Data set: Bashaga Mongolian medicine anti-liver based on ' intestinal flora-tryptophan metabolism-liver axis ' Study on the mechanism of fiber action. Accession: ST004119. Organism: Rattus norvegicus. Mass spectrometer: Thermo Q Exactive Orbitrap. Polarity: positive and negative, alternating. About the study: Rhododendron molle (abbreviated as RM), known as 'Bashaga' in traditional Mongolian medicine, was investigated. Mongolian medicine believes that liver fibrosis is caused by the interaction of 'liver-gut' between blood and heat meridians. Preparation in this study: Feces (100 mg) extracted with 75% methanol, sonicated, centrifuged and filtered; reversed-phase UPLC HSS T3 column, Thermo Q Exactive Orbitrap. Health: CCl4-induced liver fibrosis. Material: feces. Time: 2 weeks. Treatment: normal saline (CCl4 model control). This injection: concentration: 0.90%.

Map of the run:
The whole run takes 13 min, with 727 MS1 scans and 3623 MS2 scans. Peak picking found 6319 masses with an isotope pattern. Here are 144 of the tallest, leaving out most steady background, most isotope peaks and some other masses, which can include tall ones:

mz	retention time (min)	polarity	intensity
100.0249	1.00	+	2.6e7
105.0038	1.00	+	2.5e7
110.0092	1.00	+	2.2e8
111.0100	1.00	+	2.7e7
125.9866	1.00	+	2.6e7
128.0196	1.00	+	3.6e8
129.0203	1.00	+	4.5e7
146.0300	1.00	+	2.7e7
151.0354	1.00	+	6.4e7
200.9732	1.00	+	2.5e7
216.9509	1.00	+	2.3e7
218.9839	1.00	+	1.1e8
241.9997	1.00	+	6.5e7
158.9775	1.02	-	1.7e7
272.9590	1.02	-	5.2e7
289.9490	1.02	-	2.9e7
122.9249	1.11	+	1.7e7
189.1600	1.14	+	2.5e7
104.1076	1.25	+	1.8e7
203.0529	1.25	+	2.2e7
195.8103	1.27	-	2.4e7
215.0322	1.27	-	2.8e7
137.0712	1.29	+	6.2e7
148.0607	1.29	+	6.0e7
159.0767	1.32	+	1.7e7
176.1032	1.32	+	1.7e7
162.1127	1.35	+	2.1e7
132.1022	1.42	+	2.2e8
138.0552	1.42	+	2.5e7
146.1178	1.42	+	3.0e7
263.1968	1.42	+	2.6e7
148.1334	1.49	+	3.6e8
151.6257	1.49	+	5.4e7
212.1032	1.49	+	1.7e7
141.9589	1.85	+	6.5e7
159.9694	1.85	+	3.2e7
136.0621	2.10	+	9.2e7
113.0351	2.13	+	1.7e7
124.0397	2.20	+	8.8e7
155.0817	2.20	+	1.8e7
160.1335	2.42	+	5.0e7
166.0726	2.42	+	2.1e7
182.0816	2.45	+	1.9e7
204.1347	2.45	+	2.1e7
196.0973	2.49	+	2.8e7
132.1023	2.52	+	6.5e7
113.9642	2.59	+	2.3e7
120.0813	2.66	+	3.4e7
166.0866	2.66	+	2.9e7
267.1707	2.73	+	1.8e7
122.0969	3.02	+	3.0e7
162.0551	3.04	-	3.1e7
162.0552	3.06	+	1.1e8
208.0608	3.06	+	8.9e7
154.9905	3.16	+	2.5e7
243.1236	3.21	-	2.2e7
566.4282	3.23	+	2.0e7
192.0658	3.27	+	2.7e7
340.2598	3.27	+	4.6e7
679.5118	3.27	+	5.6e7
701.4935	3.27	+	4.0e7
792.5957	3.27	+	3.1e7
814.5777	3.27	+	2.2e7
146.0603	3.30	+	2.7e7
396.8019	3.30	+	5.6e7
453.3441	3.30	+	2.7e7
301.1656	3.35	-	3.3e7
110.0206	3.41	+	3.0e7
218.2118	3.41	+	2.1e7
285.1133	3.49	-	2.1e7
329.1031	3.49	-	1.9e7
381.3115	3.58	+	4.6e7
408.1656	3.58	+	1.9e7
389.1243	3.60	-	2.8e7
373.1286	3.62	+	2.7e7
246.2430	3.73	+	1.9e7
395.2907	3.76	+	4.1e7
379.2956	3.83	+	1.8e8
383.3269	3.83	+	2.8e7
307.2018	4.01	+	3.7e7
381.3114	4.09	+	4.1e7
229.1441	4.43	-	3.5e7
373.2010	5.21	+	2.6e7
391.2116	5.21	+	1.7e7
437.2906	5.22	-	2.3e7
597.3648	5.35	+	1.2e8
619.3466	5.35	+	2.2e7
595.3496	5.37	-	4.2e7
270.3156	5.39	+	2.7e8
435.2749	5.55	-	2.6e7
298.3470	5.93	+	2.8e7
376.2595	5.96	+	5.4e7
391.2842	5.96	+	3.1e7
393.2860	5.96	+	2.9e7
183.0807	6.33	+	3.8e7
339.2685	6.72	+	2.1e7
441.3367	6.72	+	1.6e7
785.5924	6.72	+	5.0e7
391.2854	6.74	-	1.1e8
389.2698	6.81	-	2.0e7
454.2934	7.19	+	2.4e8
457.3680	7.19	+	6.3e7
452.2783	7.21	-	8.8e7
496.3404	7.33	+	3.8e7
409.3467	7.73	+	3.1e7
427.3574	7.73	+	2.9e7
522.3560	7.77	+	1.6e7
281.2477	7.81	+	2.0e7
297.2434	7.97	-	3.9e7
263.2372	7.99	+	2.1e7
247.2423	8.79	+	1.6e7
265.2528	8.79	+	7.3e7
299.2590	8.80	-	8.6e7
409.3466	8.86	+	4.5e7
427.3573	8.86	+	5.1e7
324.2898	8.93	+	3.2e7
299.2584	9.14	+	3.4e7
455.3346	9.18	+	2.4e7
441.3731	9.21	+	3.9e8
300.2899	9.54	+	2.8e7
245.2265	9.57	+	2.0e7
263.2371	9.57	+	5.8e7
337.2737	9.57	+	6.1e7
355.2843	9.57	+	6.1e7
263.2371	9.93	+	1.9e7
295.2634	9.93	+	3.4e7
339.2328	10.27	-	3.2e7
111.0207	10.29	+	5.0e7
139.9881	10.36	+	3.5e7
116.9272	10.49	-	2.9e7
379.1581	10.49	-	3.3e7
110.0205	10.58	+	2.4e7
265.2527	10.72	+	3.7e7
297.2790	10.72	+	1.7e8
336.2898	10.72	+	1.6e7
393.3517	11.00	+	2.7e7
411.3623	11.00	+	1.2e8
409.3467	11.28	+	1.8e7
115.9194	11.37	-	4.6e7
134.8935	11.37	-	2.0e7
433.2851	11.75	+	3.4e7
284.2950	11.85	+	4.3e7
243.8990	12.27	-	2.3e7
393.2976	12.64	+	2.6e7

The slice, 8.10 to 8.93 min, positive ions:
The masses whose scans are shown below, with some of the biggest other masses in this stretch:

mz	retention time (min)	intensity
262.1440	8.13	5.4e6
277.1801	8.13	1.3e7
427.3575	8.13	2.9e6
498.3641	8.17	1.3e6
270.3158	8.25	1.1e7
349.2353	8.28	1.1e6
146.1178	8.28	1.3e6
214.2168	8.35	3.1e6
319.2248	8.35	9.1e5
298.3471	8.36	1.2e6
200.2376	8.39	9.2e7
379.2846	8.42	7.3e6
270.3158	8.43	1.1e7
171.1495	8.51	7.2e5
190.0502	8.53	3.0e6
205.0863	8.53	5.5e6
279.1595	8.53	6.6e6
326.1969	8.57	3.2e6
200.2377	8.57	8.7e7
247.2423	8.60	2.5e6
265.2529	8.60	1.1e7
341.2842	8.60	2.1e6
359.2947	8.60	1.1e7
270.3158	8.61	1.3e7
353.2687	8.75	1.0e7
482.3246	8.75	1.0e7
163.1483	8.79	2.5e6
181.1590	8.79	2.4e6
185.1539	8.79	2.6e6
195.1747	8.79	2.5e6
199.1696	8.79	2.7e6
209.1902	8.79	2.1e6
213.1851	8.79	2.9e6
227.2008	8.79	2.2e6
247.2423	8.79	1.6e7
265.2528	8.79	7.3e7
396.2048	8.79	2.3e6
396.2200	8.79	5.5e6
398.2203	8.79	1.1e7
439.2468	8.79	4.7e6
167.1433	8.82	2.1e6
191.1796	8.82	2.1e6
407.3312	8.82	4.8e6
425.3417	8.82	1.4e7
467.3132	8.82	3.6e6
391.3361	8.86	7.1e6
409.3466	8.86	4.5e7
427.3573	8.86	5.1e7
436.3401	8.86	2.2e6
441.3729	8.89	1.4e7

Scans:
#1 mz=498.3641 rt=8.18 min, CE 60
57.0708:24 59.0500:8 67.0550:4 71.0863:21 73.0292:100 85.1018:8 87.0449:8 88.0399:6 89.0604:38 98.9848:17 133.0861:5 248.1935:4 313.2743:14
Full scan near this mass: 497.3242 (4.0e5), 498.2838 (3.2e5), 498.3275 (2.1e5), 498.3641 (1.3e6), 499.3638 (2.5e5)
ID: Ion formula probably C24H52NO9+. This spectrum alone may not be enough to confirm it. Estimated probability 0.64.
Annotated peaks:
57.0708 = C4H9+
59.0500 = C3H7O+
71.0863 = C5H11+
73.0292 = C3H5O2+
85.1018 = C6H13+
87.0449 = C4H7O2+
89.0604 = C4H9O2+
133.0861 = C6H13O3+

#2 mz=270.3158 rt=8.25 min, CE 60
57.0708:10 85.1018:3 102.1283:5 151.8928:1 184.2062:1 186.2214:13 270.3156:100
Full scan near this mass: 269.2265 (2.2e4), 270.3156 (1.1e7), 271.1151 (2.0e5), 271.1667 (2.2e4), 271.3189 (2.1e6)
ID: Composition C18H40N+; not identified further. Estimated probability 1.00. Class: Organonitrogen compounds.
Annotated peaks:
57.0708 = C4H9+
85.1018 = C6H13+
102.1283 = C6H16N+
184.2062 = C12H26N+
270.3156 = C18H40N+ precursor

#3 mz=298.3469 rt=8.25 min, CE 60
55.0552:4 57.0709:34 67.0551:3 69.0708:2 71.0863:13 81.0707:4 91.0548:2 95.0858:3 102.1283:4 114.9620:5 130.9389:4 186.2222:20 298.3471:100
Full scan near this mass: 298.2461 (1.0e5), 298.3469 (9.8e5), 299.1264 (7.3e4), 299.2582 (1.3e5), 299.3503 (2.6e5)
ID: Composition C20H44N+; not identified further. Estimated probability 1.00. Class: Organonitrogen compounds.
Annotated peaks:
55.0552 = C4H7+
57.0709 = C4H9+
69.0708 = C5H9+
71.0863 = C5H11+
102.1283 = C6H16N+
186.2222 = C12H28N+
298.3471 = C20H44N+ precursor

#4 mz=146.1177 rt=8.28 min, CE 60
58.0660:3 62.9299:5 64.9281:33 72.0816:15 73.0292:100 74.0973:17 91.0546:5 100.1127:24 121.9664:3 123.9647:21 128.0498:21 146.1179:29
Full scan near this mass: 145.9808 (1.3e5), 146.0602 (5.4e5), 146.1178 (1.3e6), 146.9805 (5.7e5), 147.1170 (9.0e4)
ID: Composition C7H16NO2+; not identified further. Estimated probability 1.00.
Annotated peaks:
72.0816 = C4H10N+
73.0292 = C3H5O2+
74.0973 = C4H12N+
100.1127 = C6H14N+
146.1179 = C7H16NO2+ precursor

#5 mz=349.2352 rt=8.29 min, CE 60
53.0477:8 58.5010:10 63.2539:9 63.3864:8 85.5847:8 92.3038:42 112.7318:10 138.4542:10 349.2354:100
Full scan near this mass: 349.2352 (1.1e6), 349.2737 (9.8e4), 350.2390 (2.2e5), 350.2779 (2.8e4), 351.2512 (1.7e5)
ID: Ion formula probably C19H34NaO4+. This ion alone may not settle the call.

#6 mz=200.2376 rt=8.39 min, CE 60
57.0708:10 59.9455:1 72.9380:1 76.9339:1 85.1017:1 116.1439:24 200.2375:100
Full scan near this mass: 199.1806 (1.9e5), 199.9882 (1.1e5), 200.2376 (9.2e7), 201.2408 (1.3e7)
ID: Composition C13H30N+; not identified further. Estimated probability 1.00.
Annotated peaks:
57.0708 = C4H9+
85.1017 = C6H13+
116.1439 = C7H18N+
200.2375 = C13H30N+ precursor

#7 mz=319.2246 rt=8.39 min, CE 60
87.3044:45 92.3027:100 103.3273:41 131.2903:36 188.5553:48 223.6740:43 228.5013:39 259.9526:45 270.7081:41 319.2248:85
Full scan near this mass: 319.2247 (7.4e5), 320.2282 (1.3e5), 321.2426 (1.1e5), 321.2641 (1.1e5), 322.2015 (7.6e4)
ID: Composition C18H32NaO3+; not identified further. This ion alone may not settle the call. Some main peaks are unassigned, so the spectrum may be mixed.

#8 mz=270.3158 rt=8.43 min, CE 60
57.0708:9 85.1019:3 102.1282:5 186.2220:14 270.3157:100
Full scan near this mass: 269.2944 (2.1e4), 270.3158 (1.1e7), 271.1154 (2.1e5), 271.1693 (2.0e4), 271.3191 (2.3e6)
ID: Composition C18H40N+; not identified further. Estimated probability 1.00. Class: Organonitrogen compounds.
Annotated peaks:
57.0708 = C4H9+
85.1019 = C6H13+
102.1282 = C6H16N+
186.2220 = C12H28N+
270.3157 = C18H40N+ precursor

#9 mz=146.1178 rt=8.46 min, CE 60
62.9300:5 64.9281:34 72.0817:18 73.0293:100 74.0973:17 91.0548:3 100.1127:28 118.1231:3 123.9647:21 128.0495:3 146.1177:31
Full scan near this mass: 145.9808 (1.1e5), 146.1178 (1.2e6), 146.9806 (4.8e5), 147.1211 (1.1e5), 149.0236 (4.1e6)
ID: Composition C7H16NO2+; not identified further. Estimated probability 1.00.
Annotated peaks:
72.0817 = C4H10N+
73.0293 = C3H5O2+
74.0973 = C4H12N+
100.1127 = C6H14N+
146.1177 = C7H16NO2+ precursor

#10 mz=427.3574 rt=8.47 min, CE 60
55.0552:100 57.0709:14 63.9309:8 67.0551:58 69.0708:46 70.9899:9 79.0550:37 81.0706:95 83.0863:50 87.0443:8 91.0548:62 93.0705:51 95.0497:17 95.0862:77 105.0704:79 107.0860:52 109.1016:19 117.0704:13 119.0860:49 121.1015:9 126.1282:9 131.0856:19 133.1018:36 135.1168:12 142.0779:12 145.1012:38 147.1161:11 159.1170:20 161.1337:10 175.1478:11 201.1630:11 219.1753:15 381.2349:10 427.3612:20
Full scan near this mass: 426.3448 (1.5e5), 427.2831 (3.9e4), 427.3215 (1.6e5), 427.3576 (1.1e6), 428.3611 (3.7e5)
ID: Composition C29H47O2+; not identified further. Estimated probability 0.99. Class: Prenol lipids.
Annotated peaks:
55.0552 = C4H7+
57.0709 = C4H9+
67.0551 = C5H7+
69.0708 = C5H9+
79.0550 = C6H7+
81.0706 = C6H9+
83.0863 = C6H11+
87.0443 = C4H7O2+
91.0548 = C7H7+
93.0705 = C7H9+
95.0497 = C6H7O+
95.0862 = C7H11+
105.0704 = C8H9+
107.0860 = C8H11+
109.1016 = C8H13+
117.0704 = C9H9+
119.0860 = C9H11+
121.1015 = C9H13+
131.0856 = C10H11+
133.1018 = C10H13+
135.1168 = C10H15+
142.0779 = C11H10+•
145.1012 = C11H13+
159.1170 = C12H15+
161.1337 = C12H17+
219.1753 = C15H23O+
427.3612 = C29H47O2+ precursor

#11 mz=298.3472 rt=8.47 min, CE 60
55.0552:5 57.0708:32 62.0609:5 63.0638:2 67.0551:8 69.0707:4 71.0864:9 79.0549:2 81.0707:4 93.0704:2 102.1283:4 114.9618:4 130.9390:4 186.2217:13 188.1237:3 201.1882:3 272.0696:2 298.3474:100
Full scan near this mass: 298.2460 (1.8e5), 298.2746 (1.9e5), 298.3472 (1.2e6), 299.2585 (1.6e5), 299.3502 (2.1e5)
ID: Composition C20H44N+; not identified further. Estimated probability 1.00. Class: Organonitrogen compounds.
Annotated peaks:
55.0552 = C4H7+
57.0708 = C4H9+
69.0707 = C5H9+
71.0864 = C5H11+
102.1283 = C6H16N+
186.2217 = C12H28N+
298.3474 = C20H44N+ precursor

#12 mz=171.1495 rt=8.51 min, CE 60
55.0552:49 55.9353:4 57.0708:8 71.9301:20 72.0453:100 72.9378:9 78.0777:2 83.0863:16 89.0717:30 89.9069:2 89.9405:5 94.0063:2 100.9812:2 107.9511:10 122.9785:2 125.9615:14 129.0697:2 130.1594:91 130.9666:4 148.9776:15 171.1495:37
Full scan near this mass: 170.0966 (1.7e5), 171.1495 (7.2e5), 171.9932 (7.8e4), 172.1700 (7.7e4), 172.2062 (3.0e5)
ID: [M+H]+ of C9H18N2O; best candidate, uncertain: 3-Cyclohexyl-1,1-dimethylurea, CN(C)C(=O)NC1CCCCC1. Estimated probability 0.50.
Annotated peaks:
55.0552 = C4H7+
57.0708 = C4H9+
72.0453 = C3H6NO+
83.0863 = C6H11+
89.0717 = C3H9N2O+
171.1495 = C9H19N2O+ precursor
Structure candidates for C9H18N2O [M+H]+, most likely first:
3-Cyclohexyl-1,1-dimethylurea, CN(C)C(=O)NC1CCCCC1 50%
none of these 50%

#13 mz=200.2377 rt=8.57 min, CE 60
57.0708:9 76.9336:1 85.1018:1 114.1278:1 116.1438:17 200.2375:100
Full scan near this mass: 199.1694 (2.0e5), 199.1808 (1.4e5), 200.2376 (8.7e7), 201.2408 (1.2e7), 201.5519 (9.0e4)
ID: Composition C13H30N+; not identified further. Estimated probability 0.99. Class: Organonitrogen compounds.
Annotated peaks:
57.0708 = C4H9+
85.1018 = C6H13+
116.1438 = C7H18N+
200.2375 = C13H30N+ precursor

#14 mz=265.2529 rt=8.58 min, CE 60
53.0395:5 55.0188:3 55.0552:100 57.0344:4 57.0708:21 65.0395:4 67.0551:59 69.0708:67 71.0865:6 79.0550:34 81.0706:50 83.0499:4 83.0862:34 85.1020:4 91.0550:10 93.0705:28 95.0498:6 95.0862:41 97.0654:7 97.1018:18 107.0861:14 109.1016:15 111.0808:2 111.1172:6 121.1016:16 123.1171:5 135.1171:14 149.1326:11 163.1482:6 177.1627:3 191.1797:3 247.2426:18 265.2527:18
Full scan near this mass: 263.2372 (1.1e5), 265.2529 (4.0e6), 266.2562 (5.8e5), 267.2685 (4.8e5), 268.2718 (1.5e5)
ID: Ion C18H33O+, likely [M+H-H2O]+ of C18H34O2; structure open. Estimated probability 0.92. Class: Fatty Acyls.
Annotated peaks:
53.0395 = C4H5+
55.0552 = C4H7+
57.0344 = C3H5O+
57.0708 = C4H9+
67.0551 = C5H7+
69.0708 = C5H9+
71.0865 = C5H11+
79.0550 = C6H7+
81.0706 = C6H9+
83.0862 = C6H11+
85.1020 = C6H13+
91.0550 = C7H7+
93.0705 = C7H9+
95.0498 = C6H7O+
95.0862 = C7H11+
97.0654 = C6H9O+
97.1018 = C7H13+
107.0861 = C8H11+
109.1016 = C8H13+
111.1172 = C8H15+
121.1016 = C9H13+
123.1171 = C9H15+
135.1171 = C10H15+
149.1326 = C11H17+
163.1482 = C12H19+
247.2426 = C18H31+
265.2527 = C18H33O+ precursor

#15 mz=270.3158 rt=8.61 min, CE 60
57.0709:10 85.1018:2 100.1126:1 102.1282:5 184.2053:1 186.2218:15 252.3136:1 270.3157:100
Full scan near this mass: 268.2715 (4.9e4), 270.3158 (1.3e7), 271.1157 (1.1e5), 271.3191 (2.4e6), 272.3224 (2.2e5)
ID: Composition C18H40N+; not identified further. Estimated probability 1.00. Class: Organonitrogen compounds.
Annotated peaks:
57.0709 = C4H9+
85.1018 = C6H13+
100.1126 = C6H14N+
102.1282 = C6H16N+
186.2218 = C12H28N+
270.3157 = C18H40N+ precursor

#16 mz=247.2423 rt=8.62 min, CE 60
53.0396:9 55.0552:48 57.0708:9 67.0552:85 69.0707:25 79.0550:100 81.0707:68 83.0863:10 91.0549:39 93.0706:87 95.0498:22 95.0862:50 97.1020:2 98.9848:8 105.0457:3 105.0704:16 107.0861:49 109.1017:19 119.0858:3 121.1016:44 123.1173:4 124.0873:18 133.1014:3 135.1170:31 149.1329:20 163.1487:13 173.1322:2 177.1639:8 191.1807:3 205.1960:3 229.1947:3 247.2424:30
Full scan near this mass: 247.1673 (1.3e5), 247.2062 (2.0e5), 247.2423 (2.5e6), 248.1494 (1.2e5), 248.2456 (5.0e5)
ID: Appears at about the same time as scan 14, and the two masses fit one molecule, C18H34O2, as [M+H-H2O]+ there and [M+H-2H2O]+ here. So this ion is probably C18H31+.
Annotated peaks:
53.0396 = C4H5+
55.0552 = C4H7+
57.0708 = C4H9+
67.0552 = C5H7+
69.0707 = C5H9+
79.0550 = C6H7+
81.0707 = C6H9+
83.0863 = C6H11+
91.0549 = C7H7+
93.0706 = C7H9+
95.0862 = C7H11+
105.0704 = C8H9+
107.0861 = C8H11+
109.1017 = C8H13+
121.1016 = C9H13+
135.1170 = C10H15+
149.1329 = C11H17+
163.1487 = C12H19+
177.1639 = C13H21+
247.2424 = C18H31+ precursor
Structure candidates, most likely first:
octadeca-3,6,9,12-tetraene, CCC=CCC=CCC=CCC=CCCCCC as [M+H]+ 19%
octadeca-7,9,12-trien-6-ol, CCCCCC=CCC=CC=CC(O)CCCCC as [M+H-H2O]+ 7%
none of these 74%

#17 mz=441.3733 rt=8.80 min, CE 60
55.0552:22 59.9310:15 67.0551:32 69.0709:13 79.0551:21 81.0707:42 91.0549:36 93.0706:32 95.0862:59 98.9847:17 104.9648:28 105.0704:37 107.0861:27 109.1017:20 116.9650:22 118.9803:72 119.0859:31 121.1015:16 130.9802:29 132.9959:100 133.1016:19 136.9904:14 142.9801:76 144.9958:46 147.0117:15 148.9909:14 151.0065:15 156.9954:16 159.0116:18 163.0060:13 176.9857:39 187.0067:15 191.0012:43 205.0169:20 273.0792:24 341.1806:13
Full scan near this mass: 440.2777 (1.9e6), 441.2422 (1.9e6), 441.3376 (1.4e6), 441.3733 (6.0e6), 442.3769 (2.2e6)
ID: Composition C30H49O2+; not identified further. Some main peaks are unassigned, so the spectrum may be mixed.

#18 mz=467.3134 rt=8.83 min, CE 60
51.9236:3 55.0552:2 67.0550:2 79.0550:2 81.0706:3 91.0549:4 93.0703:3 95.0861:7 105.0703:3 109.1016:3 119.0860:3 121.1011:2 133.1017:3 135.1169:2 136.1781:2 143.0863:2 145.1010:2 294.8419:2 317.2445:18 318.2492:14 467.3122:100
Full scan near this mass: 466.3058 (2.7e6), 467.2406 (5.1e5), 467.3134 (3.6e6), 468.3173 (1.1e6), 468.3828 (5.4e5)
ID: Small ions: 143.0863 C11H11+, 133.1017 C10H13+, 119.0860 C9H11+, 109.1016 C8H13+, 105.0703 C8H9+, 95.0861 C7H11+, 93.0703 C7H9+, 91.0549 C7H7+, 81.0706 C6H9+, 79.0550 C6H7+, 67.0550 C5H7+. Often a marker: 91.0549 (benzyl or tropylium); isomers are possible.

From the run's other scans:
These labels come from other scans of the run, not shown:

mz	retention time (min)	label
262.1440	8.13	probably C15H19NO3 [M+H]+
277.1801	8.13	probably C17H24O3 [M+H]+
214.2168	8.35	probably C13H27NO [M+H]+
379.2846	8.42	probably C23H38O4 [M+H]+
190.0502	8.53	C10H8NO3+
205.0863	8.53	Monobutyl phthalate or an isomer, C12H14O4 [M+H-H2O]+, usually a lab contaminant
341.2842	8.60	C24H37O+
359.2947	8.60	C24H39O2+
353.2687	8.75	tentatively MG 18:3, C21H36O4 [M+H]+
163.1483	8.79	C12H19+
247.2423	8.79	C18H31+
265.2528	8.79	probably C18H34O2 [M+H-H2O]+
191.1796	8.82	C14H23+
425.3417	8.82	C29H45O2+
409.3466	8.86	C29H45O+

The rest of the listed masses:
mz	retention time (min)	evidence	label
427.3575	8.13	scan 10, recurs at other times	C29H47O2+ (perhaps background, or a peak's tail)
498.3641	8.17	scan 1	tentatively C24H52NO9+
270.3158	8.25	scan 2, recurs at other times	C18H40N+ (perhaps background, or a peak's tail)
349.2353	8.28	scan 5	tentatively C19H34NaO4+
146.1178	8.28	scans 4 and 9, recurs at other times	C7H16NO2+ (perhaps background, or a peak's tail)
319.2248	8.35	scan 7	probably C18H32NaO3+ (the spectrum may be mixed)
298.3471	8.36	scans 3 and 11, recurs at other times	C20H44N+ (perhaps background, or a peak's tail)
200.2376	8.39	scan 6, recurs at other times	C13H30N+ (perhaps background, or a peak's tail)
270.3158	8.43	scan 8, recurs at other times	C18H40N+ (perhaps background, or a peak's tail)
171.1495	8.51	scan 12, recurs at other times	tentatively 3-Cyclohexyl-1,1-dimethylurea, C9H18N2O [M+H]+ (perhaps background, or a peak's tail)
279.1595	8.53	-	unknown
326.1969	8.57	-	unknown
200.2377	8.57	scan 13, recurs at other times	C13H30N+ (perhaps background, or a peak's tail)
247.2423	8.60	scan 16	C18H31+
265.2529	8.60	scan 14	probably C18H34O2 [M+H-H2O]+
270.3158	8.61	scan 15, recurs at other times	C18H40N+ (perhaps background, or a peak's tail)
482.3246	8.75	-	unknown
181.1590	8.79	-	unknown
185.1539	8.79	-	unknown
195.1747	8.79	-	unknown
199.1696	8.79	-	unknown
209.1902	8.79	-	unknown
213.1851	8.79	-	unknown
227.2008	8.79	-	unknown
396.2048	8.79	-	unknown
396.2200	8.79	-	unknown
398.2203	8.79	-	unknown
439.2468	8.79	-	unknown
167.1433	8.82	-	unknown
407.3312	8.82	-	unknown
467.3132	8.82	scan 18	unknown
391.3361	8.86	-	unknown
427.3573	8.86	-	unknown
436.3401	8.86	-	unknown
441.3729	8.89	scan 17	probably C30H49O2+ (the spectrum may be mixed)